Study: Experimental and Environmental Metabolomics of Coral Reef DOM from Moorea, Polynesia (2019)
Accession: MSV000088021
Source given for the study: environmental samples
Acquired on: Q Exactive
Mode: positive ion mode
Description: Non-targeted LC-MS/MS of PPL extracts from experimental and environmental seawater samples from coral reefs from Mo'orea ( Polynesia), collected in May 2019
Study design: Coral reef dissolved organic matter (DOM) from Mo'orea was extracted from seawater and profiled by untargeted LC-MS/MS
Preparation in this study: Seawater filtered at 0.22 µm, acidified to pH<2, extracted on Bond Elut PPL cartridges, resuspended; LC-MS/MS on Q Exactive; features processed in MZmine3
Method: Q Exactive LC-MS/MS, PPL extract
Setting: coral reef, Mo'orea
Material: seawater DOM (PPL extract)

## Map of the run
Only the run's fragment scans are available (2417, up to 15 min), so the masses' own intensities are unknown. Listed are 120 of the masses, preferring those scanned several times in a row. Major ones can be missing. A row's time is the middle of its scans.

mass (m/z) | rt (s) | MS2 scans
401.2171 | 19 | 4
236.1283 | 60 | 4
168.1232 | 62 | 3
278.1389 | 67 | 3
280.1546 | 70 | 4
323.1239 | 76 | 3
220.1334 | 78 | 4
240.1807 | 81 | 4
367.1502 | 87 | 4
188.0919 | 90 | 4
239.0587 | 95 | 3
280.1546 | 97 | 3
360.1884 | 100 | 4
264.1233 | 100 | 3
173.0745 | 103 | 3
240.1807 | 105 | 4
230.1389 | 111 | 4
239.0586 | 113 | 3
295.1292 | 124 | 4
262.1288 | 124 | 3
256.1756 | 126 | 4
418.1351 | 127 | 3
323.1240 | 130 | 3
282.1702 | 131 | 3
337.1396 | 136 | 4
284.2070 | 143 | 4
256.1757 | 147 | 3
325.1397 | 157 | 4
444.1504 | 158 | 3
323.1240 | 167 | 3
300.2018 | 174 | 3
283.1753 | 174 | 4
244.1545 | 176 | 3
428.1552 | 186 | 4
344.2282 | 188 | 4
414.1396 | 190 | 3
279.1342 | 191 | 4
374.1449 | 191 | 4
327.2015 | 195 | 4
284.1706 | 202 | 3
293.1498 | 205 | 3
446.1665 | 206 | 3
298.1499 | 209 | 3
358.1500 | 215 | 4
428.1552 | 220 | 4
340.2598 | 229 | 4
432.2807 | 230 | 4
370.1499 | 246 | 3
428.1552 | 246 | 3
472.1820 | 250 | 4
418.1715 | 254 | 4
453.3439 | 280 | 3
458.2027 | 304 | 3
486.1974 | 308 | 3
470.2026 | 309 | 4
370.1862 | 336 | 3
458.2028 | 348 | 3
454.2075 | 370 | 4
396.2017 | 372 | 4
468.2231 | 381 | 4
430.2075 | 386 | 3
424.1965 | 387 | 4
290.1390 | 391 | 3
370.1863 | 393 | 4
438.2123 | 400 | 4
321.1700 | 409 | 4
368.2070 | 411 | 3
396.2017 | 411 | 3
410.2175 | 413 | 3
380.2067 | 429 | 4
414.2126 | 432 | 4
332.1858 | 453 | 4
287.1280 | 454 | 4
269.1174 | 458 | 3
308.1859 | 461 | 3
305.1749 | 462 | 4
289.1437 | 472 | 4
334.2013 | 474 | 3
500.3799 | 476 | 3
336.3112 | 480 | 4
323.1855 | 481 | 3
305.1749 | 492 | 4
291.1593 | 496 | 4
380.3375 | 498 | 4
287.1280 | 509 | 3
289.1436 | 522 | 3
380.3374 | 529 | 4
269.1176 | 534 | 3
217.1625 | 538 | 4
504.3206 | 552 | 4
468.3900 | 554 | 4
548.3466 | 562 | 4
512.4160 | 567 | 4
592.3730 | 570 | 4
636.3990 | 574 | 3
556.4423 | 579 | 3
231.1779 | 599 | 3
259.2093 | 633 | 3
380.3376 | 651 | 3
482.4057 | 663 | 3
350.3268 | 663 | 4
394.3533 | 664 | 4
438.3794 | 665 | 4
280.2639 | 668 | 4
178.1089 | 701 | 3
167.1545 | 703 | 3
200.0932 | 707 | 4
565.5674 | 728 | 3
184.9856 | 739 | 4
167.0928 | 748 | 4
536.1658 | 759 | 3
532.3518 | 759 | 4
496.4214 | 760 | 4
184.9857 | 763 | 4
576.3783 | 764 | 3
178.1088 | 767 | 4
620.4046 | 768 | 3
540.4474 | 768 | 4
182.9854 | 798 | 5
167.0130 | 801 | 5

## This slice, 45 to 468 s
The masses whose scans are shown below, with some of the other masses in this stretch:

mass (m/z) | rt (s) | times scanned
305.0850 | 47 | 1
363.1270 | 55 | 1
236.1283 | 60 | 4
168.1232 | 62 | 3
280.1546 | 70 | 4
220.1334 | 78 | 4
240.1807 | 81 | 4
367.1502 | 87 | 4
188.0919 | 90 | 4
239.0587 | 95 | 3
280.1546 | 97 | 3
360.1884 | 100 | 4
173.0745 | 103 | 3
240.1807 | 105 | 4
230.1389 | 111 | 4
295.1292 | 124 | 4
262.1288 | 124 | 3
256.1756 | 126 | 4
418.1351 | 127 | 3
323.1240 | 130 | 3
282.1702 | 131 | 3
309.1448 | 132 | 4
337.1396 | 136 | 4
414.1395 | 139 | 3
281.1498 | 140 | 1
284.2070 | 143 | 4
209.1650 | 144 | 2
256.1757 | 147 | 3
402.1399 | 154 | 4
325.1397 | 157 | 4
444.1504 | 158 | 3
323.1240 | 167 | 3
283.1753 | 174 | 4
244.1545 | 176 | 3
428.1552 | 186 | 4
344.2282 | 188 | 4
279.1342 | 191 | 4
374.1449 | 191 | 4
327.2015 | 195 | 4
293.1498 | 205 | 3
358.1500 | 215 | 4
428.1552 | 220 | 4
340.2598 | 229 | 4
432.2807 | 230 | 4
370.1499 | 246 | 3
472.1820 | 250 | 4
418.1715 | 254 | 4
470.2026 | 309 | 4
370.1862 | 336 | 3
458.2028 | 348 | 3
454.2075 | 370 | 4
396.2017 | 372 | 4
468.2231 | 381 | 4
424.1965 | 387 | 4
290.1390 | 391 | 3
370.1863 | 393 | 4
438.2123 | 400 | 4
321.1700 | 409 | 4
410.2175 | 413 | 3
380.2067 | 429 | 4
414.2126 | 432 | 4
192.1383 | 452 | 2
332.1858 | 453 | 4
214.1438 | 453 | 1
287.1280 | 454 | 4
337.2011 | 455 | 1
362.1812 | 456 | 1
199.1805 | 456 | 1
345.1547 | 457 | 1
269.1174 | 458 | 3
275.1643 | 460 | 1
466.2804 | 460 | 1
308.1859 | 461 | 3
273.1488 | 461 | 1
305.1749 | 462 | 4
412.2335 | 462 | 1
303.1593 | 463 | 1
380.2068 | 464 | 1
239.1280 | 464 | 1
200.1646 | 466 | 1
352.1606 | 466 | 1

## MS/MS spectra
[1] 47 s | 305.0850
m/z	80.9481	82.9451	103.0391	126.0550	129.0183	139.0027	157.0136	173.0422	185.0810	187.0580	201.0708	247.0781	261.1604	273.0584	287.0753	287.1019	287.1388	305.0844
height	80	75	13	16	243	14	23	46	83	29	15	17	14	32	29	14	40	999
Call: Likely formula C10H18O9 ([M+Na]+, ion C10H18NaO9+). Another ion of the same compound would help confirm this. Confidence 0.78.

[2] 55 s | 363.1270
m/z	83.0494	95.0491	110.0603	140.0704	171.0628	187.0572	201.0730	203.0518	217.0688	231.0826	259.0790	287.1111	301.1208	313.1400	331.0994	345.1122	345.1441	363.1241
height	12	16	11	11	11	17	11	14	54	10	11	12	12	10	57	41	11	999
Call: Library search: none. No confident formula. Neutral losses: C6H10O4 to 217.0688, C6H10O5 to 201.0730. Low-mass fragments fit 140.0704 C7H10NO2+, 110.0603 C6H8NO+, 95.0491 C6H7O+, 83.0494 C5H7O+.

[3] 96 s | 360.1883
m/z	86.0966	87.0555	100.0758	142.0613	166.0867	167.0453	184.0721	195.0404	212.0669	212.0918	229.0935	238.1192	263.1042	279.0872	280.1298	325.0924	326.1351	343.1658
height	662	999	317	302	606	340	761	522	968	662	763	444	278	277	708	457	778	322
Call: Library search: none. No confident formula. Low-mass fragments fit 166.0867 C9H12NO2+, 142.0613 C5H8N3O2+, 100.0758 C5H10NO+, 87.0555 C3H7N2O+, 86.0966 C5H12N+.

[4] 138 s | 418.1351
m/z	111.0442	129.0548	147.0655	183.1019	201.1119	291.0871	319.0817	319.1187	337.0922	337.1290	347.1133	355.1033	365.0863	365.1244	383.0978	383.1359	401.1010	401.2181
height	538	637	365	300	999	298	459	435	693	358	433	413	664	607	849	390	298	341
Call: Fragments: 383.0978 C17H19O10+, 337.0922 C16H17O8+, 201.1119 C10H17O4+. Likely formula C17H20O11 ([M+NH4]+, ion C17H24NO11+). Confidence 0.89.

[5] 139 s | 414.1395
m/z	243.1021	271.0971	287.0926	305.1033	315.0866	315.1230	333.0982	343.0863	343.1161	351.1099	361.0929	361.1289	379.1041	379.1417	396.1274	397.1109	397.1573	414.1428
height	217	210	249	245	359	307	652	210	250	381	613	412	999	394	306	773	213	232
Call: Likely formula C18H20O10 ([M+NH4]+, ion C18H24NO10+). Confidence 0.89.

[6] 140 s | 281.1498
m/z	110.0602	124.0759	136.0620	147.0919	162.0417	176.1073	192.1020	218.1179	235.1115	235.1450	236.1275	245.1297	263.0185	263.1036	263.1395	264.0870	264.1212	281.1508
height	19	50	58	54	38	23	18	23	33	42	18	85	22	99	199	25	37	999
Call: Tentative composition C14H21N2O4+. Confidence 0.75.

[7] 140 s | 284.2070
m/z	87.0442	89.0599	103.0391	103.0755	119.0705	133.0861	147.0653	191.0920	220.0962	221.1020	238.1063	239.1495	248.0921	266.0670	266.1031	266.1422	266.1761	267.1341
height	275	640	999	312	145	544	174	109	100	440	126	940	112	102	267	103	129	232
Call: Fragments: 239.1495 C10H23O6+, 103.0391 C4H7O3+, 89.0599 C4H9O2+. Likely formula C12H26O6 ([M+NH4]+, ion C12H30NO6+). Confidence 0.90.

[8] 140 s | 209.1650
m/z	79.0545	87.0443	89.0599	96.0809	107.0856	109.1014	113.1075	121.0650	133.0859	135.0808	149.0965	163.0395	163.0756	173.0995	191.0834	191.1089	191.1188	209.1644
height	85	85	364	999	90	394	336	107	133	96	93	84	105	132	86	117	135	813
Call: Tentative composition C12H21N2O+. A better scan would help confirm this. Confidence 0.87.

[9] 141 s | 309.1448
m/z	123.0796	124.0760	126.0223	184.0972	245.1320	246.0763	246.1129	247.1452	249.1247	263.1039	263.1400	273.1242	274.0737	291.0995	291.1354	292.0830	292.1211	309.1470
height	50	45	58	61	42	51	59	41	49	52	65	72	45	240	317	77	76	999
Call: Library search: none. No confident formula. Neutral losses: H2O to 291.1354, 2 H2O to 273.1242, CH2O2 to 263.1400, C2H6O to 263.1039. Low-mass fragments fit 124.0760 C7H10NO+.

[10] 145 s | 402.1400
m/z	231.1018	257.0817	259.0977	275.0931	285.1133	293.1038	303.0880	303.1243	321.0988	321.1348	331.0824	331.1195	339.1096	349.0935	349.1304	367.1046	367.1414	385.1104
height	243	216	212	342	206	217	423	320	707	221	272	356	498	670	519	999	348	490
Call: Likely formula C17H20O10 ([M+NH4]+, ion C17H24NO10+).

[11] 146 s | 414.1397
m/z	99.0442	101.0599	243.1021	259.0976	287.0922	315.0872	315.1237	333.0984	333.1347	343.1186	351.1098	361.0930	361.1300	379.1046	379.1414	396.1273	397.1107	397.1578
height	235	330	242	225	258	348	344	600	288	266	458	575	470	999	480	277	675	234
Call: Likely formula C18H20O10 ([M+NH4]+, ion C18H24NO10+).

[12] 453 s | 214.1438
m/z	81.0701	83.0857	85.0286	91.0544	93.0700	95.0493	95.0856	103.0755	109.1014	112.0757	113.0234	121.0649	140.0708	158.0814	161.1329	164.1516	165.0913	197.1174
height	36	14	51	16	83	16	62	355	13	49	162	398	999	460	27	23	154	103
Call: The ion is C11H20NO3+. Confidence 0.98.

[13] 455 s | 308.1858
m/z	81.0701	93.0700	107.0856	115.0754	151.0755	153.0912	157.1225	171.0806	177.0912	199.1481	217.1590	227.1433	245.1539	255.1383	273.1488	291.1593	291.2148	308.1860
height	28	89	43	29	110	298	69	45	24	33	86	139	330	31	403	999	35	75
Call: Likely formula C17H22O4 ([M+NH4]+, ion C17H26NO4+). Confidence 0.99.

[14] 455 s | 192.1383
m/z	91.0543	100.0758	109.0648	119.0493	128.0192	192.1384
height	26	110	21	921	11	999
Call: Best structure, with high confidence: DEET, CCN(CC)C(=O)c1cccc(C)c1 (C12H17NO, [M+H]+). Confidence 0.94. Likely class: Benzene and substituted derivatives.
Possible structures for C12H17NO [M+H]+ (probability): DEET, CCN(CC)C(=O)c1cccc(C)c1 (94%); not listed (6%)

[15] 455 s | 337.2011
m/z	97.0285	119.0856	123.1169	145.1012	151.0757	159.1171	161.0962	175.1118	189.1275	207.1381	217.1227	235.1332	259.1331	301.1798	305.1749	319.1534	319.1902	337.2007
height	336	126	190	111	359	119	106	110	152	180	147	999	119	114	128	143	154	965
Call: The ion is C19H29O5+. Confidence 1.00.

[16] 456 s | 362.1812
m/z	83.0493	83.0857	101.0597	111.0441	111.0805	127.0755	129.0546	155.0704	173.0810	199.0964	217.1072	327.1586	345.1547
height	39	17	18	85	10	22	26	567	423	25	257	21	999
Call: Fragments: 345.1547 C16H25O8+, 217.1072 C10H17O5+, 173.0810 C8H13O4+, 155.0704 C8H11O3+, 111.0441 C6H7O2+. Likely formula C16H24O8 ([M+NH4]+, ion C16H28NO8+). Confidence 0.99. Likely class: Carboxylic acids and derivatives.
Possible structures for C16H24O8 [M+NH4]+ (probability): 1,4,11,14-tetraoxacycloicosane-5,10,15,20-tetrone, O=C1CCCCC(=O)OCCOC(=O)CCCCC(=O)OCCO1 (44%); 1,6,11,16-tetraoxacycloicosane-2,5,12,15-tetrone, O=C1CCC(=O)OCCCCOC(=O)CCC(=O)OCCCCO1 (3%); not listed (53%)

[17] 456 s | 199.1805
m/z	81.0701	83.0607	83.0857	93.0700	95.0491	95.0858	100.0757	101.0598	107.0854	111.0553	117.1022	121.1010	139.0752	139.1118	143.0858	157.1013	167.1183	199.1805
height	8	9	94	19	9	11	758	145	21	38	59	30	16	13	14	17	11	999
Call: Likely formula C11H22N2O ([M+H]+, ion C11H23N2O+). Confidence 0.97.

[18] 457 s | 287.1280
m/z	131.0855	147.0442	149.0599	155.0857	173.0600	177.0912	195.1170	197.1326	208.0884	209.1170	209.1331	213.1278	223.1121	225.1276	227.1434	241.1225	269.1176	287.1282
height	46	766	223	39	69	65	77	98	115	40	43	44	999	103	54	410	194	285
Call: The ion is C17H19O4+. Confidence 1.00.

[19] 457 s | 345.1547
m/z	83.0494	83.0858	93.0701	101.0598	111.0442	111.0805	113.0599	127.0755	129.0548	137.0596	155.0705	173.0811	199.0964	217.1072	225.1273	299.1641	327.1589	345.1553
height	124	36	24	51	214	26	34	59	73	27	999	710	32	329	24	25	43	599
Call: Appears at about the same time as scan 16, and together they fit one molecule, C16H24O8, as [M+NH4]+ there and [M+H]+ here. That would make the ion C16H25O8+.

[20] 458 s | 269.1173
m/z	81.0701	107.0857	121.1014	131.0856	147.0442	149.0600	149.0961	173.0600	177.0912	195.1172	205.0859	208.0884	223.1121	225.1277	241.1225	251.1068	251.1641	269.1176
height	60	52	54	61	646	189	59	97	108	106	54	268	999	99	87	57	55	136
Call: The ion is C17H17O3+. Confidence 1.00.

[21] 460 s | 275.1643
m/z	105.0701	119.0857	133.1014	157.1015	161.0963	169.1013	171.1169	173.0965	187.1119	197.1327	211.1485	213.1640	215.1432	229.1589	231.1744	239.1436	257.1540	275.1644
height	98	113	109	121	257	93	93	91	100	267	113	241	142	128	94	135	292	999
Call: Assigned product ions: 257.1540 C17H21O2+, 197.1327 C15H17+. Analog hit: Damsin | C=C1C(=O)OC2C1CCC(C)C1CCC(=O)C12C | [M+H]+ | delta +26.0157 | +C2H2. (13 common, 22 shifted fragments) So [M+H]+ of C17H22O3. Most simply C2H2 more (two carbons and a double bond), position undetermined. The formula is firmer than the structure.

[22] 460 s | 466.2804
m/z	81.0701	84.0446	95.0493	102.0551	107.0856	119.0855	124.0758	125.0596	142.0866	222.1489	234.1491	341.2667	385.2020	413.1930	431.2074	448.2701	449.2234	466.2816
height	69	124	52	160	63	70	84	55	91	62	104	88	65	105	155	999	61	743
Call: Assigned ions: 448.2701 C25H38NO6+, 234.1491 C14H20NO2+, 102.0551 C4H8NO2+, 84.0446 C4H6NO+. The ion is C25H40NO7+. Confidence 1.00.

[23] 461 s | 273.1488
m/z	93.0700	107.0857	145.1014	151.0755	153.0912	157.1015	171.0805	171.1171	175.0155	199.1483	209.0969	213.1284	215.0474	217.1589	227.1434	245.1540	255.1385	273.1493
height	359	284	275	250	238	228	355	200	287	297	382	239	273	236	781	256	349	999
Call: Peaks explained: 255.1385 C17H19O2+, 227.1434 C16H19O+, 209.0969 C15H13O+, 199.1483 C15H19+, 171.0805 C12H11O+, 93.0700 C7H9+. The ion is C17H21O3+. Confidence 1.00.

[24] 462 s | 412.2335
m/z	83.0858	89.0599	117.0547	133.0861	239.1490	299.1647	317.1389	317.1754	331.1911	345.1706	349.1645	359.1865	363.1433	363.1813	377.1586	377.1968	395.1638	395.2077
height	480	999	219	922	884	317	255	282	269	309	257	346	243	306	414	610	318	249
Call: Likely formula C21H30O7 ([M+NH4]+, ion C21H34NO7+). Confidence 0.99.
Possible structures for C21H30O7 [M+NH4]+ (probability): Nigakilactone N, COC1=CC(C)C2CC3OC(=O)CC4C(C)(O)C(O)C(O)C(C2(C)C1=O)C34C (6%); Nigakilactone M, COC1=CC(C)C2CC3OC(=O)CC4(O)C(C)C(O)C(O)C(C2(C)C1=O)C34C (4%); not listed (90%)

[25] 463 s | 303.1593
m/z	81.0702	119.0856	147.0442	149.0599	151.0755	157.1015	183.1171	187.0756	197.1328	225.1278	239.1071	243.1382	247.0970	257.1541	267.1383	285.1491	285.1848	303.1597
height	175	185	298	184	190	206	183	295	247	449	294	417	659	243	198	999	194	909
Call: Assigned product ions: 285.1491 C18H21O3+, 247.0970 C14H15O4+. The ion is C18H23O4+. Confidence 1.00.

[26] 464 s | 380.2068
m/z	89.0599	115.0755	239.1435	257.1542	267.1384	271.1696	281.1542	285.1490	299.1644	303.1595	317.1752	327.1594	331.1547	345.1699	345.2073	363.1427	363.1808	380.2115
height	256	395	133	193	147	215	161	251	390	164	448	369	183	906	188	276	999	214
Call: Likely formula C20H26O6 ([M+NH4]+, ion C20H30NO6+). Confidence 0.97.

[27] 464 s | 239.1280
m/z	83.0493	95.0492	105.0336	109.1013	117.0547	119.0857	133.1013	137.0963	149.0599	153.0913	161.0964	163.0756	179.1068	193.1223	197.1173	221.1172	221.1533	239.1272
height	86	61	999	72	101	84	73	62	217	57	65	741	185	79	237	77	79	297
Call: Likely formula C13H18O4 ([M+H]+, ion C13H19O4+). Confidence 0.98. Likely class: Benzene and substituted derivatives.

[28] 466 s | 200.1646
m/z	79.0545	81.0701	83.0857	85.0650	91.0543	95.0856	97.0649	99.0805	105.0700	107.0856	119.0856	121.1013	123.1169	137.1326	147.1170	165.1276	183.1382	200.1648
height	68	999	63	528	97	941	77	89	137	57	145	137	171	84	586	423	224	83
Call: The ion is C11H22NO2+. Confidence 0.96.

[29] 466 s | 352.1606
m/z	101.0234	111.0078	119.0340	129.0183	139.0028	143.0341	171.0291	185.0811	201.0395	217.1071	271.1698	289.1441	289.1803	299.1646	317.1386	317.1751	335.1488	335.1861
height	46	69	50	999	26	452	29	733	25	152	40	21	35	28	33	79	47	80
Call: Likely formula C14H22O9 ([M+NH4]+, ion C14H26NO9+). Confidence 0.98. Likely class: Carboxylic acids and derivatives.

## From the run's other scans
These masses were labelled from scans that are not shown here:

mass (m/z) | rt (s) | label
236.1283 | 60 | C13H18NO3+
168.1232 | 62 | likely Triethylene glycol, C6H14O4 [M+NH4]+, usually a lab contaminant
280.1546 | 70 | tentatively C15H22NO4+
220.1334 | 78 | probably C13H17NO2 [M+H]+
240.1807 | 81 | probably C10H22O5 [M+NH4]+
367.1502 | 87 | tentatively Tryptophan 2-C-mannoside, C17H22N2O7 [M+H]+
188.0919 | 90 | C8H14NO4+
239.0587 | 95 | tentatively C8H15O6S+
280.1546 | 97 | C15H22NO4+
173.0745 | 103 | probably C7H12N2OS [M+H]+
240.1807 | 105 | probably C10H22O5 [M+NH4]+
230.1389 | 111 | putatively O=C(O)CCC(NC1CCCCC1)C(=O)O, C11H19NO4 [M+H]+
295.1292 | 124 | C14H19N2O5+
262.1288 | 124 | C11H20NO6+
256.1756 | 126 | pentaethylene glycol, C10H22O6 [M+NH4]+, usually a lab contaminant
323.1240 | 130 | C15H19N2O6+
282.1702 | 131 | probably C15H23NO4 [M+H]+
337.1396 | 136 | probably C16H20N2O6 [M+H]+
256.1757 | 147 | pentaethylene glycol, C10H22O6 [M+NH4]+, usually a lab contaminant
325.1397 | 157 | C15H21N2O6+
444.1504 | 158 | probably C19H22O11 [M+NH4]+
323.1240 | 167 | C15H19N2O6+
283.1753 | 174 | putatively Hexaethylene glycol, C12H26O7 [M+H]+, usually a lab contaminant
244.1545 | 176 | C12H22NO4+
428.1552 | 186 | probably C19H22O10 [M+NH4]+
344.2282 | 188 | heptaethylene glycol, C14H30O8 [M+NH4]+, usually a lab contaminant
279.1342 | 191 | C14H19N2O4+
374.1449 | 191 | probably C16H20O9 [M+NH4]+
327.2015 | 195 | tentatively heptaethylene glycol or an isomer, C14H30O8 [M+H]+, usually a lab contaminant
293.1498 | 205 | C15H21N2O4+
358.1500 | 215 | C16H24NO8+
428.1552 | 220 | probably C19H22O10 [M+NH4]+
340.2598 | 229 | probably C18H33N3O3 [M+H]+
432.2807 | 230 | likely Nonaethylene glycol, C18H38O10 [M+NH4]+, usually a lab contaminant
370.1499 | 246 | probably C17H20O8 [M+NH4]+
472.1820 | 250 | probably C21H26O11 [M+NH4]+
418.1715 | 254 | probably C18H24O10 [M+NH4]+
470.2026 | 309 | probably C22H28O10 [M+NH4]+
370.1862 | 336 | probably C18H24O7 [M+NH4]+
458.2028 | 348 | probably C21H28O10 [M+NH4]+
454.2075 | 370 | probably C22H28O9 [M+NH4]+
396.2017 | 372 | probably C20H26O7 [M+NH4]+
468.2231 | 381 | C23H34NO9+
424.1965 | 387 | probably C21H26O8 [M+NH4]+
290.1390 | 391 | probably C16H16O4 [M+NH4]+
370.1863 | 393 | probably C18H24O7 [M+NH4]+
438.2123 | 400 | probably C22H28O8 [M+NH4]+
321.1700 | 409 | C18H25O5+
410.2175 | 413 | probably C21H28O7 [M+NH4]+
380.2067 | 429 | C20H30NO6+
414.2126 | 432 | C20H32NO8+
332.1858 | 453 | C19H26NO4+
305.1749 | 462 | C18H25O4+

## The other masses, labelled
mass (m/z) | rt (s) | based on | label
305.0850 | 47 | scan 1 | probably C10H18O9 [M+Na]+
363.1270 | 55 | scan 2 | unknown
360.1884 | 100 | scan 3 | unknown
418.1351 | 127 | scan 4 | probably C17H20O11 [M+NH4]+
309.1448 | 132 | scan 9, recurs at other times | unknown (perhaps background, or a peak's tail)
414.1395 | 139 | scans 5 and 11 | probably C18H20O10 [M+NH4]+
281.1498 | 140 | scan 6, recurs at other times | tentatively C14H21N2O4+ (perhaps background, or a peak's tail)
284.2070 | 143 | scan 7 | probably C12H26O6 [M+NH4]+
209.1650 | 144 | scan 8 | tentatively C12H21N2O+
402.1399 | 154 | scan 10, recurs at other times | probably C17H20O10 [M+NH4]+ (perhaps background, or a peak's tail)
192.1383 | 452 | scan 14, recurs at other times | DEET, C12H17NO [M+H]+ (perhaps background, or a peak's tail)
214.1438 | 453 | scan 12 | C11H20NO3+
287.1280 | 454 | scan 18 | C17H19O4+
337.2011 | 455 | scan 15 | C19H29O5+
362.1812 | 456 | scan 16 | probably C16H24O8 [M+NH4]+
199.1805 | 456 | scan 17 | probably C11H22N2O [M+H]+
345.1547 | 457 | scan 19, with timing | probably [M+H]+ of the molecule that gives 362.1812 (C16H24O8)
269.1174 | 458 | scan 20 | C17H17O3+
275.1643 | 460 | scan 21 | probably C17H22O3 [M+H]+
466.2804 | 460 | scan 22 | C25H40NO7+
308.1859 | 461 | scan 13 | probably C17H22O4 [M+NH4]+
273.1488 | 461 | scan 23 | C17H21O3+
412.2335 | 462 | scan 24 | probably C21H30O7 [M+NH4]+
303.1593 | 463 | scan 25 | C18H23O4+
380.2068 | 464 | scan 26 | probably C20H26O6 [M+NH4]+
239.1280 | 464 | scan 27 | probably C13H18O4 [M+H]+
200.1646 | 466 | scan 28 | C11H22NO2+
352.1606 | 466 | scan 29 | probably C14H22O9 [M+NH4]+

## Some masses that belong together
- At 456 s, 2 masses probably come from one molecule, C16H24O8: 362.1812 [M+NH4]+ and 345.1547 [M+H]+.